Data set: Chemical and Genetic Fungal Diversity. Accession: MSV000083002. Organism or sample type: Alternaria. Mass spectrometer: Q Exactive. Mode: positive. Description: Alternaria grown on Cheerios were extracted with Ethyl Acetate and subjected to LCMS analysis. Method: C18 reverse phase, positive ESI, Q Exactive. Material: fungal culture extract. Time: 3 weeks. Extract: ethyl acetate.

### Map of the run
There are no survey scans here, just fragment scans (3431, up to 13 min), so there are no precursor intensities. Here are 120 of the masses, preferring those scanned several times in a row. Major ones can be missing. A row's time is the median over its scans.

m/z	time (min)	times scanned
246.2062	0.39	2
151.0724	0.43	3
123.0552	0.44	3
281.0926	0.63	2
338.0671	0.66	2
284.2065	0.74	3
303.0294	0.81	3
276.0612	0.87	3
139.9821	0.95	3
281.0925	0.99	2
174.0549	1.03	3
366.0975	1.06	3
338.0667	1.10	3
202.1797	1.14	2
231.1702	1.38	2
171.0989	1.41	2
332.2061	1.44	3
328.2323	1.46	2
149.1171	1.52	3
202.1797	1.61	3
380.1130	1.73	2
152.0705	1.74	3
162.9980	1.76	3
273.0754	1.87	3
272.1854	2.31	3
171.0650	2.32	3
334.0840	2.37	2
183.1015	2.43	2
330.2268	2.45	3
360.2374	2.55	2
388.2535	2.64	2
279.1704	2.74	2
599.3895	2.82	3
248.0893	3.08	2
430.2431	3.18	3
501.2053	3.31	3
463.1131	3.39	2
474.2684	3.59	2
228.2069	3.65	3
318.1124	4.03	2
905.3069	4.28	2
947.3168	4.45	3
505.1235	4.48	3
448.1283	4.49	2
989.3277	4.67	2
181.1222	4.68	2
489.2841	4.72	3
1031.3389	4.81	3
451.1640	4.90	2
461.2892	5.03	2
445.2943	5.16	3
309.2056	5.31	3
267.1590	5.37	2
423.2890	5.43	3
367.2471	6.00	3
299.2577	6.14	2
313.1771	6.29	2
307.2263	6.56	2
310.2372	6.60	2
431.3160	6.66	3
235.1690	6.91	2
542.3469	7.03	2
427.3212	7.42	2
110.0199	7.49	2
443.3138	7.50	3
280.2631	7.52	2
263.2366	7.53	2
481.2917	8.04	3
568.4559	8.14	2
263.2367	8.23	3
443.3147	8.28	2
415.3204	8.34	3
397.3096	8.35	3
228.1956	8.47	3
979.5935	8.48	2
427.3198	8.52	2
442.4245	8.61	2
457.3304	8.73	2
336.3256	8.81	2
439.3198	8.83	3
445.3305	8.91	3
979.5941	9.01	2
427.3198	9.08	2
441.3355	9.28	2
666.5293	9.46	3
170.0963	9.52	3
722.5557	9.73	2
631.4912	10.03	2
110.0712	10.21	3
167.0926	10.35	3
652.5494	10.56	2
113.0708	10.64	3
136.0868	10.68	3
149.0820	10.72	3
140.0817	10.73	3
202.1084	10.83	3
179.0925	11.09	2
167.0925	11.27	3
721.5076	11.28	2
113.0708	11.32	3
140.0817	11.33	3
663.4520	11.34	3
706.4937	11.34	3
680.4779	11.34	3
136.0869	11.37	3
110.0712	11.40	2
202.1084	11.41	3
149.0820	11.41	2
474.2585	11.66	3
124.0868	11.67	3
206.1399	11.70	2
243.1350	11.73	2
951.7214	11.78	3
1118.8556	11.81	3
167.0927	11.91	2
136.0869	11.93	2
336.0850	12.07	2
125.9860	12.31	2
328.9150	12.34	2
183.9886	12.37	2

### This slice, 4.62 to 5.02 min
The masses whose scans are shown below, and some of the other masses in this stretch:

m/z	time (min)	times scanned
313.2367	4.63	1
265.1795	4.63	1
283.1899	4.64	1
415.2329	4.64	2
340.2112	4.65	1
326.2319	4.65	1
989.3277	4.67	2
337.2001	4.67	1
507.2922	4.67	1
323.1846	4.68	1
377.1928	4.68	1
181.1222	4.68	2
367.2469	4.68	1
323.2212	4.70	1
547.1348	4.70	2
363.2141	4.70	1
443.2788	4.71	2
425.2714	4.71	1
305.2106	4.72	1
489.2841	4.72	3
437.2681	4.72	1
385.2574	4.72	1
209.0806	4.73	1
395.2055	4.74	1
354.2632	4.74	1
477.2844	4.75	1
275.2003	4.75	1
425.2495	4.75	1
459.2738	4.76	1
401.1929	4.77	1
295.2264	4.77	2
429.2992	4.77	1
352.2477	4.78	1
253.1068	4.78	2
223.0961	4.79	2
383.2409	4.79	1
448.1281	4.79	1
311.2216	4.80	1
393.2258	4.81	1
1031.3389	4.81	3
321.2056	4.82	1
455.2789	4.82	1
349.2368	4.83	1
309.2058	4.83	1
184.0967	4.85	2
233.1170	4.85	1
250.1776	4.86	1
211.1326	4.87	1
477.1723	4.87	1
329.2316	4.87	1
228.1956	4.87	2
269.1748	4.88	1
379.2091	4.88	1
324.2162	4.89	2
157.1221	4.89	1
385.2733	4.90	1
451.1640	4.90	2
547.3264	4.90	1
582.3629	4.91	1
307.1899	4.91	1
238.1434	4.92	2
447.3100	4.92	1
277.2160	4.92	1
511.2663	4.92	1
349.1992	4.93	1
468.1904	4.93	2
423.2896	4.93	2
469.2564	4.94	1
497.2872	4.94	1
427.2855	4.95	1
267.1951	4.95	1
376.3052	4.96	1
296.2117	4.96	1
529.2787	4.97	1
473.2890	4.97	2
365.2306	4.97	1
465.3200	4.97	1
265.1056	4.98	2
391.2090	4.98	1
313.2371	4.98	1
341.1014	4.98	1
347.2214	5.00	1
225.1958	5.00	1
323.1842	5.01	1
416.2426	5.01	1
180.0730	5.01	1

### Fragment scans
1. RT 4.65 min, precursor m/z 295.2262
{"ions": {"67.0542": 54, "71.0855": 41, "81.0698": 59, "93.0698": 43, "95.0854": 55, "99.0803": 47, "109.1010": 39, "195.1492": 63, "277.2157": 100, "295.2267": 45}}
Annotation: Composition C18H31O3+; not identified further.
Peaks: 67.0542: C5H7+ | 71.0855: C5H11+ | 81.0698: C6H9+ | 93.0698: C7H9+ | 95.0854: C7H11+ | 99.0803: C6H11O+ (C12H20O2 lost) | 109.1010: C8H13+ (C10H18O3 lost) | 277.2157: C18H29O2+ (H2O lost) | 295.2267: C18H31O3+ (precursor)

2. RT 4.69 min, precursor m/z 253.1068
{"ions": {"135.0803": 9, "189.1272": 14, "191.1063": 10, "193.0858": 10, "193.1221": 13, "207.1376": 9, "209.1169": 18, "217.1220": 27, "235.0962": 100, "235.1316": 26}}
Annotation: C13H17O5+; most likely C13H16O5 as [M+H]+. No structure assigned.
Peaks: 135.0803: C9H11O+ (C4H6O4 lost) | 191.1063: C12H15O2+ (CH2O3 lost) | 193.0858: C11H13O3+ (C2H4O2 lost) | 209.1169: C12H17O3+ (CO2 lost) | 235.0962: C13H15O4+ (H2O lost)

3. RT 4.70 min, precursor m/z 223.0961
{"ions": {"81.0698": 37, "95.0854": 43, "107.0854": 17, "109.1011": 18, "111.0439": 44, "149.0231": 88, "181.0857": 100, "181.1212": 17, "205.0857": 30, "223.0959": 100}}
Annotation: Composition C12H15O4+; not identified further.
Peaks: 81.0698: C6H9+ (C6H6O4 lost) | 95.0854: C7H11+ (C5H4O4 lost) | 107.0854: C8H11+ (C4H4O4 lost) | 109.1011: C8H13+ (C4H2O4 lost) | 111.0439: C6H7O2+ (C6H8O2 lost) | 149.0231: C8H5O3+ (C4H10O lost) | 181.0857: C10H13O3+ (C2H2O lost) | 205.0857: C12H13O3+ (H2O lost) | 223.0959: C12H15O4+ (precursor)

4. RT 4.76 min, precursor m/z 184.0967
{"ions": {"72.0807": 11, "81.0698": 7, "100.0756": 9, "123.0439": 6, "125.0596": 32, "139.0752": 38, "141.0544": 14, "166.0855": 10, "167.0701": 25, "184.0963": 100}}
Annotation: Composition C9H14NO3+; not identified further.
Peaks: 72.0807: C4H10N+ (C5H4O3 lost) | 81.0698: C6H9+ (C3H5NO3 lost) | 100.0756: C5H10NO+ (C4H4O2 lost) | 123.0439: C7H7O2+ (C2H7NO lost) | 125.0596: C7H9O2+ (C2H5NO lost) | 139.0752: C8H11O2+ (CH3NO lost) | 141.0544: C7H9O3+ (C2H5N lost) | 166.0855: C9H12NO2+ (H2O lost) | 167.0701: C9H11O3+ (NH3 lost) | 184.0963: C9H14NO3+ (precursor)

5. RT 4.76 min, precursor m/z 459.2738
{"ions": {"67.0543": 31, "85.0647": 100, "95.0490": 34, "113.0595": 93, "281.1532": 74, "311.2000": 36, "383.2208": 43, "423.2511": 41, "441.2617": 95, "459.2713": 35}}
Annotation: Composition C27H39O6+; not identified further.
Peaks: 67.0543: C5H7+ | 85.0647: C5H9O+ | 95.0490: C6H7O+ | 113.0595: C6H9O2+ | 281.1532: C19H21O2+ (C8H18O4 lost) | 311.2000: C21H27O2+ (C6H12O4 lost) | 383.2208: C24H31O4+ (C3H8O2 lost) | 441.2617: C27H37O5+ (H2O lost) | 459.2713: C27H39O6+ (precursor)

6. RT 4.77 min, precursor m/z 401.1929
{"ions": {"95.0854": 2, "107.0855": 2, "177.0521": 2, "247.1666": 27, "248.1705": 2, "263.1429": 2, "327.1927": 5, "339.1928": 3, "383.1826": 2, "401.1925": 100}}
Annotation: C21H30NaO6+; most likely C21H30O6 as [M+Na]+. No structure assigned.
Peaks: 95.0854: C7H11+ | 107.0855: C8H11+ | 177.0521: C8H10NaO3+ | 247.1666: C14H24NaO2+ (C7H6O4 lost) | 263.1429: C19H19O+ | 327.1927: C19H28NaO3+ (C2H2O3 lost) | 339.1928: C20H28NaO3+ (CH2O3 lost) | 383.1826: C21H28NaO5+ (H2O lost) | 401.1925: C21H30NaO6+ (precursor)

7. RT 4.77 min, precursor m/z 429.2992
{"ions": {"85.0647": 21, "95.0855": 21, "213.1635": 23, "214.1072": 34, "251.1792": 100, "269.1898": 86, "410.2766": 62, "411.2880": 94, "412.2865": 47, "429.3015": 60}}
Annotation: Composition C27H41O4+; not identified further.
Peaks: 85.0647: C5H9O+ | 95.0855: C7H11+ | 213.1635: C16H21+ | 251.1792: C19H23+ (C8H18O4 lost) | 269.1898: C19H25O+ (C8H16O3 lost) | 411.2880: C27H39O3+ (H2O lost) | 429.3015: C27H41O4+ (precursor)

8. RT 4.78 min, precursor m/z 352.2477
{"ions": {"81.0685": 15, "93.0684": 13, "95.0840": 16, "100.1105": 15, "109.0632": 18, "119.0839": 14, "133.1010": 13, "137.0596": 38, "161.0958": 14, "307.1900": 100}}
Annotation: C20H34NO4+; most likely C20H30O4 as [M+NH4]+. No structure assigned.
Peaks: 133.1010: C10H13+ | 137.0596: C8H9O2+ | 161.0958: C11H13O+ (C9H21NO3 lost) | 307.1900: C18H27O4+ (C2H7N lost)

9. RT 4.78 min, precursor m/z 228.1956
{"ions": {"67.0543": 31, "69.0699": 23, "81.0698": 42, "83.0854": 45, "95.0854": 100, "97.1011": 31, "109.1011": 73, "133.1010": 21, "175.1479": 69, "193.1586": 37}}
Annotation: Composition C13H26NO2+; not identified further. Likely class: Fatty Acyls.
Peaks: 67.0543: C5H7+ (C8H19NO2 lost) | 69.0699: C5H9+ (C8H17NO2 lost) | 81.0698: C6H9+ (C7H17NO2 lost) | 83.0854: C6H11+ (C7H15NO2 lost) | 95.0854: C7H11+ (C6H15NO2 lost) | 97.1011: C7H13+ (C6H13NO2 lost) | 109.1011: C8H13+ (C5H13NO2 lost) | 133.1010: C10H13+ | 175.1479: C13H19+ (2 H2O + NH3 lost) | 193.1586: C13H21O+ (H2O + NH3 lost)

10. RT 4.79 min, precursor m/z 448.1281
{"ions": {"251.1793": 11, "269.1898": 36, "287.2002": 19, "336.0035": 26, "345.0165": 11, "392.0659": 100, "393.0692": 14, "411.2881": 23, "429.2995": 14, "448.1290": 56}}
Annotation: Reads as metal adduct ion.

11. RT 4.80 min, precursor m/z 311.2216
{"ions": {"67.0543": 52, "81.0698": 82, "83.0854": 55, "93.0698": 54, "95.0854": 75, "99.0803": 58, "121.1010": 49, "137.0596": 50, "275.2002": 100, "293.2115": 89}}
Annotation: Composition C18H31O4+; not identified further.
Peaks: 67.0543: C5H7+ | 81.0698: C6H9+ | 83.0854: C6H11+ | 93.0698: C7H9+ | 95.0854: C7H11+ | 99.0803: C6H11O+ | 137.0596: C8H9O2+ (C10H22O2 lost) | 275.2002: C18H27O2+ (2 H2O lost) | 293.2115: C18H29O3+ (H2O lost)

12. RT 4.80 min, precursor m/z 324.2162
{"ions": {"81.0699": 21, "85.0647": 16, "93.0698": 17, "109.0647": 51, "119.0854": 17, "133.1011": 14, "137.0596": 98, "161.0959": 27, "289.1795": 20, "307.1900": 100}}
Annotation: C18H30NO4+; most likely C18H26O4 as [M+NH4]+. No structure assigned.
Peaks: 81.0699: C6H9+ | 85.0647: C5H9O+ | 93.0698: C7H9+ | 109.0647: C7H9O+ | 119.0854: C9H11+ | 133.1011: C10H13+ (C8H17NO4 lost) | 137.0596: C8H9O2+ (C10H21NO2 lost) | 161.0959: C11H13O+ (C7H17NO3 lost) | 289.1795: C18H25O3+ (H2O + NH3 lost) | 307.1900: C18H27O4+ (NH3 lost)

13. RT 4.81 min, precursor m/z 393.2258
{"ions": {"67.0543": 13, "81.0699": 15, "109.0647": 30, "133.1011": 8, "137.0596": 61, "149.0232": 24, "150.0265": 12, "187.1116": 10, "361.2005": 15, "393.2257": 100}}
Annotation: Ion formula probably C20H34NaO6+.
Peaks: 67.0543: C5H7+ | 81.0699: C6H9+ | 109.0647: C7H9O+ | 133.1011: C10H13+ | 137.0596: C8H9O2+ | 149.0232: C8H5O3+ | 187.1116: C13H15O+ | 393.2257: C20H34NaO6+ (precursor)

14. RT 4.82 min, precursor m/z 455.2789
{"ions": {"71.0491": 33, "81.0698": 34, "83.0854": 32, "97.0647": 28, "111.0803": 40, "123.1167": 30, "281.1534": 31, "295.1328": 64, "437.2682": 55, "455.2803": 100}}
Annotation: Composition C28H39O5+; not identified further.
Peaks: 71.0491: C4H7O+ | 81.0698: C6H9+ | 83.0854: C6H11+ | 97.0647: C6H9O+ | 111.0803: C7H11O+ | 281.1534: C19H21O2+ (C9H18O3 lost) | 295.1328: C19H19O3+ (C9H20O2 lost) | 437.2682: C28H37O4+ (H2O lost) | 455.2803: C28H39O5+ (precursor)

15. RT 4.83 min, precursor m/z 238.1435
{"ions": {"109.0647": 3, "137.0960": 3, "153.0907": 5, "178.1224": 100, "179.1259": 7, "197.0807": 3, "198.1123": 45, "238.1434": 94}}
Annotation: Composition C13H20NO3+; not identified further.
Peaks: 153.0907: C9H13O2+ (C4H7NO lost) | 178.1224: C11H16NO+ (C2H4O2 lost) | 198.1123: C10H16NO3+ (C3H4 lost) | 238.1434: C13H20NO3+ (precursor)

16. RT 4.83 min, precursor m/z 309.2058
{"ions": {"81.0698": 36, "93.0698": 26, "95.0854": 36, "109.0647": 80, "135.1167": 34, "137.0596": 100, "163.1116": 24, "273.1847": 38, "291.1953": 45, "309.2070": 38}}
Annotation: Composition C18H29O4+; not identified further.
Peaks: 81.0698: C6H9+ | 93.0698: C7H9+ | 95.0854: C7H11+ | 109.0647: C7H9O+ | 135.1167: C10H15+ (C8H14O4 lost) | 137.0596: C8H9O2+ (C10H20O2 lost) | 163.1116: C11H15O+ (C7H14O3 lost) | 273.1847: C18H25O2+ (2 H2O lost) | 291.1953: C18H27O3+ (H2O lost) | 309.2070: C18H29O4+ (precursor)

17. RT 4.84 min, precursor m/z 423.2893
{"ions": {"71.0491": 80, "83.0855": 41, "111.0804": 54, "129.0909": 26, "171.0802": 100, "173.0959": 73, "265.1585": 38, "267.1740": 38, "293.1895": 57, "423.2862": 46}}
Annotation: Ion formula probably C28H39O3+. A better scan would help confirm this.
Peaks: 71.0491: C4H7O+ | 83.0855: C6H11+ | 111.0804: C7H11O+ | 129.0909: C7H13O2+ | 171.0802: C12H11O+ | 173.0959: C12H13O+ | 265.1585: C19H21O+ (C9H18O2 lost) | 267.1740: C19H23O+ (C9H16O2 lost) | 293.1895: C21H25O+ (C7H14O2 lost) | 423.2862: C28H39O3+ (precursor)

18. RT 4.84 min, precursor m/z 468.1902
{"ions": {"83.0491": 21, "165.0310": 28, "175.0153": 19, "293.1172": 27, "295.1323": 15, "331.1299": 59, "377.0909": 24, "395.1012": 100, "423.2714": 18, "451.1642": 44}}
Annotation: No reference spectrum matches. Tentative formulas, best first: C24H32NNaO5P+, score 0.70. Top candidate: [M+Na]+ of C24H32NO5P. Assuming C24H32NNaO5P+: assigned ions: 451.1642 C24H29NaO5P+, 395.1012 C20H21NaO5P+, 83.0491 C5H7O+. Losses from the precursor: NH3 to 451.1642.

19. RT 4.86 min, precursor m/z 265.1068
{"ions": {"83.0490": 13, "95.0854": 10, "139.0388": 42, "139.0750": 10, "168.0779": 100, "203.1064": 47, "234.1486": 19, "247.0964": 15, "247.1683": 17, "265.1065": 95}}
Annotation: Composition C14H17O5+; not identified further.
Peaks: 83.0490: C5H7O+ (C9H10O4 lost) | 95.0854: C7H11+ (C7H6O5 lost) | 139.0388: C7H7O3+ (C7H10O2 lost) | 139.0750: C8H11O2+ (C6H6O3 lost) | 168.0779: C9H12O3+• | 203.1064: C13H15O2+ (CH2O3 lost) | 247.0964: C14H15O4+ (H2O lost) | 265.1065: C14H17O5+ (precursor)

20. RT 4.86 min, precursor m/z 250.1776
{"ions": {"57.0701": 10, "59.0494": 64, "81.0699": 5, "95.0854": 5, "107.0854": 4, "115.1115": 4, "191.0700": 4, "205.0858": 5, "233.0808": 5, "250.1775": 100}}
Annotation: [M+Na]+ of C13H25NO2; a weak lead is 13-aminotridec-8-enoic acid, NCCCCC=CCCCCCCC(=O)O or something close to it. Likely class: Fatty Acyls. Another ion of the same compound would help confirm this.
Peaks: 57.0701: C4H9+ (C9H16NNaO2 lost) | 59.0494: C3H7O+ (C10H18NNaO lost) | 81.0699: C6H9+ (C7H16NNaO2 lost) | 95.0854: C7H11+ (C6H14NNaO2 lost) | 107.0854: C8H11+ | 115.1115: C7H15O+ (C6H10NNaO lost) | 250.1775: C13H25NNaO2+ (precursor)

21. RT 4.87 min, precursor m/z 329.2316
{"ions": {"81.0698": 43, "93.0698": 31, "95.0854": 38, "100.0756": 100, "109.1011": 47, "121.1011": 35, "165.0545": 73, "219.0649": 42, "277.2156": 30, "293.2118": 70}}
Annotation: Ion formula probably C18H33O5+.
Peaks: 81.0698: C6H9+ | 93.0698: C7H9+ | 95.0854: C7H11+ | 109.1011: C8H13+ | 165.0545: C9H9O3+ | 293.2118: C18H29O3+ (2 H2O lost)

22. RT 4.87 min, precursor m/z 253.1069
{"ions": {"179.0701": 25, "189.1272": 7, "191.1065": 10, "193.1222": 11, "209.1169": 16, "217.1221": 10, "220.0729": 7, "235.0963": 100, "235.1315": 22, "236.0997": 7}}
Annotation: C13H17O5+; most likely C13H16O5 as [M+H]+. No structure assigned.
Peaks: 179.0701: C10H11O3+ (C3H6O2 lost) | 191.1065: C12H15O2+ (CH2O3 lost) | 209.1169: C12H17O3+ (CO2 lost) | 235.0963: C13H15O4+ (H2O lost)

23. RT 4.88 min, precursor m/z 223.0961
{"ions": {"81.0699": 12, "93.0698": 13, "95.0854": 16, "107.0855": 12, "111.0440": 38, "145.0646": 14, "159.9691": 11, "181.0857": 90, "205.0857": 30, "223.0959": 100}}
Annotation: C12H15O4+; most likely C12H14O4 as [M+H]+. No structure assigned.
Peaks: 81.0699: C6H9+ (C6H6O4 lost) | 93.0698: C7H9+ (C5H6O4 lost) | 95.0854: C7H11+ (C5H4O4 lost) | 107.0855: C8H11+ (C4H4O4 lost) | 111.0440: C6H7O2+ (C6H8O2 lost) | 145.0646: C10H9O+ (C2H6O3 lost) | 181.0857: C10H13O3+ (C2H2O lost) | 205.0857: C12H13O3+ (H2O lost) | 223.0959: C12H15O4+ (precursor)

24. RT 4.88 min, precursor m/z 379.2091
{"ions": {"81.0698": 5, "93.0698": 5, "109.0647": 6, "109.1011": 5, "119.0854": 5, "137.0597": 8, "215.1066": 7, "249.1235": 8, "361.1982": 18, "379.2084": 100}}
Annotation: Ion formula probably C19H32NaO6+. Another ion of the same compound would help confirm this.
Peaks: 81.0698: C6H9+ | 93.0698: C7H9+ | 109.0647: C7H9O+ | 109.1011: C8H13+ | 119.0854: C9H11+ | 137.0597: C8H9O2+ | 361.1982: C19H30NaO5+ (H2O lost) | 379.2084: C19H32NaO6+ (precursor)

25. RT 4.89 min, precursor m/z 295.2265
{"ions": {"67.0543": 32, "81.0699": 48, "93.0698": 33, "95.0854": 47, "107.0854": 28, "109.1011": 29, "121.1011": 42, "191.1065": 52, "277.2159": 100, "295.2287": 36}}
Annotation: Composition C18H31O3+; not identified further.
Peaks: 67.0543: C5H7+ | 81.0699: C6H9+ | 93.0698: C7H9+ | 95.0854: C7H11+ | 107.0854: C8H11+ (C10H20O3 lost) | 109.1011: C8H13+ (C10H18O3 lost) | 277.2159: C18H29O2+ (H2O lost) | 295.2287: C18H31O3+ (precursor)

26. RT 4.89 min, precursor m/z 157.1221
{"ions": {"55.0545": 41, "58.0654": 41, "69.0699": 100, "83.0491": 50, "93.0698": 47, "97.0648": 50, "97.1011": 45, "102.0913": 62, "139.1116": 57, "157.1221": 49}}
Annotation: C9H17O2+; most likely C9H16O2 as [M+H]+. No structure assigned.
Peaks: 55.0545: C4H7+ (C5H10O2 lost) | 69.0699: C5H9+ (C4H8O2 lost) | 83.0491: C5H7O+ (C4H10O lost) | 93.0698: C7H9+ | 97.0648: C6H9O+ (C3H8O lost) | 97.1011: C7H13+ (C2H4O2 lost) | 139.1116: C9H15O+ (H2O lost) | 157.1221: C9H17O2+ (precursor)

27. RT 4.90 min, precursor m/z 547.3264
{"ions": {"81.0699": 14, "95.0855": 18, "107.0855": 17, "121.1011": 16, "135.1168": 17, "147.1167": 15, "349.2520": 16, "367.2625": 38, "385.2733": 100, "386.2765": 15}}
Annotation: C31H47O8+; most likely C31H46O8 as [M+H]+. No structure assigned.
Peaks: 81.0699: C6H9+ | 95.0855: C7H11+ | 107.0855: C8H11+ | 135.1168: C10H15+ | 147.1167: C11H15+ | 349.2520: C25H33O+ (C6H14O7 lost) | 367.2625: C25H35O2+ (C6H12O6 lost) | 385.2733: C25H37O3+ (C6H10O5 lost)

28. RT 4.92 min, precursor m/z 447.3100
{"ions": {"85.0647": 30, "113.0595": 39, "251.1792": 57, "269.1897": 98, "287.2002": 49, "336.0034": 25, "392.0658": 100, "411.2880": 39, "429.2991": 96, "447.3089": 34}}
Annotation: Composition C27H43O5+; not identified further.
Peaks: 85.0647: C5H9O+ | 113.0595: C6H9O2+ | 269.1897: C19H25O+ (C8H18O4 lost) | 287.2002: C19H27O2+ (C8H16O3 lost) | 411.2880: C27H39O3+ (2 H2O lost) | 429.2991: C27H41O4+ (H2O lost) | 447.3089: C27H43O5+ (precursor)

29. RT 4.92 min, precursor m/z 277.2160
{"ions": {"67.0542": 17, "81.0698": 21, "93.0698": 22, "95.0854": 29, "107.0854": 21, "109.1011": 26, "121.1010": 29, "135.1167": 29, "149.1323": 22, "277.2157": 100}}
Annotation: Composition C18H29O2+; not identified further. Likely class: Fatty Acyls.
Peaks: 67.0542: C5H7+ | 81.0698: C6H9+ (C12H20O2 lost) | 93.0698: C7H9+ (C11H20O2 lost) | 95.0854: C7H11+ (C11H18O2 lost) | 107.0854: C8H11+ (C10H18O2 lost) | 109.1011: C8H13+ (C10H16O2 lost) | 135.1167: C10H15+ (C8H14O2 lost) | 149.1323: C11H17+ (C7H12O2 lost) | 277.2157: C18H29O2+ (precursor)

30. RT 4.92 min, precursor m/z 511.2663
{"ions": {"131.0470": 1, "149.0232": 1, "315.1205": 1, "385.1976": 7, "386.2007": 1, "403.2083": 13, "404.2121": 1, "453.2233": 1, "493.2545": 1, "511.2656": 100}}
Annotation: C28H40NaO7+; most likely C28H40O7 as [M+Na]+. No structure assigned.
Peaks: 131.0470: C7H8NaO+ | 149.0232: C8H5O3+ | 315.1205: C16H20NaO5+ (C12H20O2 lost) | 385.1976: C21H30NaO5+ (C7H10O2 lost) | 403.2083: C21H32NaO6+ (C7H8O lost) | 453.2233: C25H34NaO6+ (C3H6O lost) | 493.2545: C28H38NaO6+ (H2O lost) | 511.2656: C28H40NaO7+ (precursor)

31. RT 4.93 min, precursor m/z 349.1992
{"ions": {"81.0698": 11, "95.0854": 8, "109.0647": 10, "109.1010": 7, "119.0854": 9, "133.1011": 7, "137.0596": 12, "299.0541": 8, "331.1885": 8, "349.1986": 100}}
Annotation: Ion formula probably C20H29O5+. A better scan would help confirm this.
Peaks: 81.0698: C6H9+ | 95.0854: C7H11+ | 109.0647: C7H9O+ | 109.1010: C8H13+ | 119.0854: C9H11+ | 133.1011: C10H13+ | 137.0596: C8H9O2+ | 349.1986: C20H29O5+ (precursor)

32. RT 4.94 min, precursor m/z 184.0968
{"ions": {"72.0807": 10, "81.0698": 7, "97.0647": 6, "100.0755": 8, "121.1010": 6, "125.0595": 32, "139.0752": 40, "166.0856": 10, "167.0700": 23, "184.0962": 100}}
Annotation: Composition C9H14NO3+; not identified further.
Peaks: 72.0807: C4H10N+ (C5H4O3 lost) | 81.0698: C6H9+ (C3H5NO3 lost) | 97.0647: C6H9O+ (C3H5NO2 lost) | 100.0755: C5H10NO+ (C4H4O2 lost) | 125.0595: C7H9O2+ (C2H5NO lost) | 139.0752: C8H11O2+ (CH3NO lost) | 166.0856: C9H12NO2+ (H2O lost) | 167.0700: C9H11O3+ (NH3 lost) | 184.0962: C9H14NO3+ (precursor)

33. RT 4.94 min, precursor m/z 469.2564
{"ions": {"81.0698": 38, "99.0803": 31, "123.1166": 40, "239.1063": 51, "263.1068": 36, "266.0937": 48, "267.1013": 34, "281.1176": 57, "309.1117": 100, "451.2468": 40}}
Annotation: Ion formula probably C28H37O6+. A better scan would help confirm this.
Peaks: 81.0698: C6H9+ | 99.0803: C6H11O+ | 239.1063: C16H15O2+ | 263.1068: C18H15O2+ | 266.0937: C17H14O3+• | 267.1013: C17H15O3+ | 281.1176: C18H17O3+ (C10H20O3 lost) | 309.1117: C19H17O4+ (C9H20O2 lost) | 451.2468: C28H35O5+ (H2O lost)

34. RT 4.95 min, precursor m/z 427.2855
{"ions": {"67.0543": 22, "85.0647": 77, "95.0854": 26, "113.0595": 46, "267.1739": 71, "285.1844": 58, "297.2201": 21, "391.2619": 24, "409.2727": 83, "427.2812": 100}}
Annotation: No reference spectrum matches. Formula: undetermined. Small ions: 113.0595 C6H9O2+, 95.0854 C7H11+, 85.0647 C5H9O+, 67.0543 C5H7+.

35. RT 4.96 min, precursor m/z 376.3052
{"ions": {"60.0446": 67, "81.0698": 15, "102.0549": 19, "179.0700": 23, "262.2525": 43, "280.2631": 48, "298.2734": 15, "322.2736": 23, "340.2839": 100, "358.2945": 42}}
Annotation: Tentatively the lipid Cer 20:0;O4 (C20H41NO5, [M+H]+).
Peaks: 60.0446: C2H6NO+ | 81.0698: C6H9+ | 102.0549: C4H8NO2+ | 262.2525: C18H32N+ | 280.2631: C18H34NO+ | 298.2734: C18H36NO2+ (C2H6O3 lost) | 322.2736: C20H36NO2+ (3 H2O lost) | 340.2839: C20H38NO3+ (2 H2O lost) | 358.2945: C20H40NO4+ (H2O lost)

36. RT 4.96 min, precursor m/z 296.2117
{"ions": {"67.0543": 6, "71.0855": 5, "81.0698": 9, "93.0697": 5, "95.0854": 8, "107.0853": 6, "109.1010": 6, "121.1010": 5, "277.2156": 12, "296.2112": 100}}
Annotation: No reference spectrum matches. Formula: undetermined. Small ions: 109.1010 C8H13+, 107.0853 C8H11+, 95.0854 C7H11+, 93.0697 C7H9+, 81.0698 C6H9+, 71.0855 C5H11+, 67.0543 C5H7+.

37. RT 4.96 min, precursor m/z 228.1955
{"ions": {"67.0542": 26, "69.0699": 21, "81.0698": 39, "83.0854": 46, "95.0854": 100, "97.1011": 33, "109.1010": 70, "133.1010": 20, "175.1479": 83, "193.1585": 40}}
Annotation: Appears at about the same time as scan 20, and the two masses fit one molecule, C13H25NO2, as [M+Na]+ there and [M+H]+ here. So this ion is probably C13H26NO2+.
Peaks: 67.0542: C5H7+ (C8H19NO2 lost) | 69.0699: C5H9+ (C8H17NO2 lost) | 81.0698: C6H9+ (C7H17NO2 lost) | 83.0854: C6H11+ (C7H15NO2 lost) | 95.0854: C7H11+ (C6H15NO2 lost) | 97.1011: C7H13+ (C6H13NO2 lost) | 109.1010: C8H13+ (C5H13NO2 lost) | 133.1010: C10H13+ | 175.1479: C13H19+ (2 H2O + NH3 lost) | 193.1585: C13H21O+ (H2O + NH3 lost)

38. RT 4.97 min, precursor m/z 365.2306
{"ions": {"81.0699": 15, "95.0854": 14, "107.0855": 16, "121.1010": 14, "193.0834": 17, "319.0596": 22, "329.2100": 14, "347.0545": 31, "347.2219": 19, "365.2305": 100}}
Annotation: Composition C21H33O5+; not identified further. A better scan would help confirm this.
Peaks: 81.0699: C6H9+ | 95.0854: C7H11+ | 107.0855: C8H11+ | 329.2100: C21H29O3+ (2 H2O lost) | 347.2219: C21H31O4+ (H2O lost) | 365.2305: C21H33O5+ (precursor)

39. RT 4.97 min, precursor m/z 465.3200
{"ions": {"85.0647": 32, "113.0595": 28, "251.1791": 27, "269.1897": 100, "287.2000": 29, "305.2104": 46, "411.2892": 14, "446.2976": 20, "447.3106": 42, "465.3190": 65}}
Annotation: C27H45O6+; most likely C27H44O6 as [M+H]+. No structure assigned.
Peaks: 85.0647: C5H9O+ | 113.0595: C6H9O2+ | 251.1791: C19H23+ | 287.2000: C19H27O2+ (C8H18O4 lost) | 305.2104: C19H29O3+ (C8H16O3 lost) | 411.2892: C27H39O3+ (3 H2O lost) | 447.3106: C27H43O5+ (H2O lost) | 465.3190: C27H45O6+ (precursor)

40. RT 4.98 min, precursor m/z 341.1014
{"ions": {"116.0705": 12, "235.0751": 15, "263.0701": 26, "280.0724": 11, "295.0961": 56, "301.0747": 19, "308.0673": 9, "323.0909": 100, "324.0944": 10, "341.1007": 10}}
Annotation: C19H17O6+; most likely C19H16O6 as [M+H]+. No structure assigned.
Possible structures for C19H16O6 [M+H]+ (probability): COc1cc(-c2c(O)c(C=O)cc3ccc(O)c(OC)c23)ccc1O 0.07 | COc1cc(-c2cc3cc(C=CC(=O)O)cc(OC)c3o2)ccc1O 0.05 | COc1ccc(-c2cc3cc(C=CC(=O)O)cc(OC)c3o2)cc1O 0.03 | none of these 0.85
Peaks: 235.0751: C16H11O2+ (C3H6O4 lost) | 263.0701: C17H11O3+ (C2H6O3 lost) | 280.0724: C17H12O4+• | 295.0961: C18H15O4+ (CH2O2 lost) | 323.0909: C19H15O5+ (H2O lost) | 341.1007: C19H17O6+ (precursor)

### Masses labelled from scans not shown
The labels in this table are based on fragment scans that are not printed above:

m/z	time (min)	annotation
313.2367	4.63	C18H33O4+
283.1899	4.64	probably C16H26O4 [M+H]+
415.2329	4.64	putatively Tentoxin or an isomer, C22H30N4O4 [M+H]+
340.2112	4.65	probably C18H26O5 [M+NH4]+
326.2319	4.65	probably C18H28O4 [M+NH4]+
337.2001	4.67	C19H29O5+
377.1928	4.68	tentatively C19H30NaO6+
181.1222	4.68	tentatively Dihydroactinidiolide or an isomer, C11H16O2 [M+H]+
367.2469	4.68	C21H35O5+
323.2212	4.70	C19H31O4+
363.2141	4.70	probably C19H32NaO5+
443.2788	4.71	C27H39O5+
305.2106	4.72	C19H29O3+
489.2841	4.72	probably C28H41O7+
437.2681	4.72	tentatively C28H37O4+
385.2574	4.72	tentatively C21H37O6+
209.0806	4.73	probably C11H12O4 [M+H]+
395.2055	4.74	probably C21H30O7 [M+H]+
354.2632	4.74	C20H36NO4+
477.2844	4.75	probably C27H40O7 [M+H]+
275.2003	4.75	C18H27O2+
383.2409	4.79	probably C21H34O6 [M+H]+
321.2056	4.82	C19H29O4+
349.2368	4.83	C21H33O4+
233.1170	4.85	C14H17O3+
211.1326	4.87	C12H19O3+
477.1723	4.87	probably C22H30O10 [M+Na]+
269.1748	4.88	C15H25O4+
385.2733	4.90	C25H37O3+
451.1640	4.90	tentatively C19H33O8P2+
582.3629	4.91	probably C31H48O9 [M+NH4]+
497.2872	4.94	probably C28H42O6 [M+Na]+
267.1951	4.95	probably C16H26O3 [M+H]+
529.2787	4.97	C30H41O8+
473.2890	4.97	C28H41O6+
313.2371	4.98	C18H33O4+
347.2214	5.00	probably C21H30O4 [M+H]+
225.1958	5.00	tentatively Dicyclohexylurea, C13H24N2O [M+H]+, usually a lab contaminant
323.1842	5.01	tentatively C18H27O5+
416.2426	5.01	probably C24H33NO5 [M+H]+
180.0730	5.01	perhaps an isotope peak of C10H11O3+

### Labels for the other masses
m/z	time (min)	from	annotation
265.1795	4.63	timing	probably [M+H-H2O]+ of the molecule that gives 283.1899 (C16H26O4)
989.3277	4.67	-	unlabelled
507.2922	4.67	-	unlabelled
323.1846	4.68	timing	probably [M+H]+ of the molecule that gives 340.2112 (C18H26O5)
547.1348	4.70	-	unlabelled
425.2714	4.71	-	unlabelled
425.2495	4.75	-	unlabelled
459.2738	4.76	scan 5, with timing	probably [M+H-H2O]+ of the molecule that gives 477.2844 (C27H40O7)
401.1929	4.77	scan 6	probably C21H30O6 [M+Na]+
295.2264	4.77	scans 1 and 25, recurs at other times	C18H31O3+ (perhaps background, or a peak's tail)
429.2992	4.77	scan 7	C27H41O4+
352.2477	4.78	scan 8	probably C20H30O4 [M+NH4]+
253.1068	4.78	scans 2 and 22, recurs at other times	probably C13H16O5 [M+H]+ (perhaps background, or a peak's tail)
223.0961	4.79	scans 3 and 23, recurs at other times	probably C12H14O4 [M+H]+ (perhaps background, or a peak's tail)
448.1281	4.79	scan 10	probably a metal adduct ion
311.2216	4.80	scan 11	C18H31O4+
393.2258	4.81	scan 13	tentatively C20H34NaO6+
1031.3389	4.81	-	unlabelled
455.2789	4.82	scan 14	C28H39O5+
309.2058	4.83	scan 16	C18H29O4+
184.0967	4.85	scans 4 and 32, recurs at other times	C9H14NO3+ (perhaps background, or a peak's tail)
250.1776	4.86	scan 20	tentatively 13-aminotridec-8-enoic acid or an isomer, C13H25NO2 [M+Na]+
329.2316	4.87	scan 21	tentatively C18H33O5+
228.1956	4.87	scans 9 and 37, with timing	probably [M+H]+ of the molecule that gives 250.1776 (tentatively 13-aminotridec-8-enoic acid or an isomer)
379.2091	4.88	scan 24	tentatively C19H32NaO6+
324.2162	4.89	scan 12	probably C18H26O4 [M+NH4]+
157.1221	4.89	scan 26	probably C9H16O2 [M+H]+
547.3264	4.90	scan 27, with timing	probably [M+H-H2O]+ of the molecule that gives 582.3629 (C31H48O9)
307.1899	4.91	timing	probably [M+H]+ of the molecule that gives 324.2162 (C18H26O4)
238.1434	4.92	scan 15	C13H20NO3+
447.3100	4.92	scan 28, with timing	probably [M+H-H2O]+ of the molecule that gives 465.3200 (C27H44O6)
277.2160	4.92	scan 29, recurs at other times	C18H29O2+ (perhaps background, or a peak's tail)
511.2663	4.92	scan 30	probably C28H40O7 [M+Na]+
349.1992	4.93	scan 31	tentatively C20H29O5+
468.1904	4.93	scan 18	unlabelled
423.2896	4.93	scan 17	tentatively C28H39O3+
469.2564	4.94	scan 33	tentatively C28H37O6+
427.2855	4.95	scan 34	unlabelled
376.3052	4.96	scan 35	tentatively Cer 20:0;O4, C20H41NO5 [M+H]+
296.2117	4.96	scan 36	unlabelled
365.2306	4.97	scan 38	probably C21H33O5+
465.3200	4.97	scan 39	probably C27H44O6 [M+H]+
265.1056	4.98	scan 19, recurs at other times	C14H17O5+ (perhaps background, or a peak's tail)
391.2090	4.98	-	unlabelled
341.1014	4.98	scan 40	probably C19H16O6 [M+H]+

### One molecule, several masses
- At 4.64 min, 2 masses probably come from one molecule, C16H26O4: 283.1899 [M+H]+ and 265.1795 [M+H-H2O]+.
- At 4.65 min, 2 masses probably come from one molecule, C18H26O5: 340.2112 [M+NH4]+ and 323.1846 [M+H]+.
- At 4.75 min, 2 masses probably come from one molecule, C27H40O7: 477.2844 [M+H]+ and 459.2738 [M+H-H2O]+.
- At 4.86 min, 2 masses probably come from one molecule, tentatively 13-aminotridec-8-enoic acid or an isomer (C13H25NO2): 250.1776 [M+Na]+ and 228.1956 [M+H]+.
- At 4.89 min, 2 masses probably come from one molecule, C18H26O4: 324.2162 [M+NH4]+ and 307.1899 [M+H]+.
- At 4.91 min, 2 masses probably come from one molecule, C31H48O9: 582.3629 [M+NH4]+ and 547.3264 [M+H-H2O]+.
- At 4.97 min, 2 masses probably come from one molecule, C27H44O6: 465.3200 [M+H]+ and 447.3100 [M+H-H2O]+.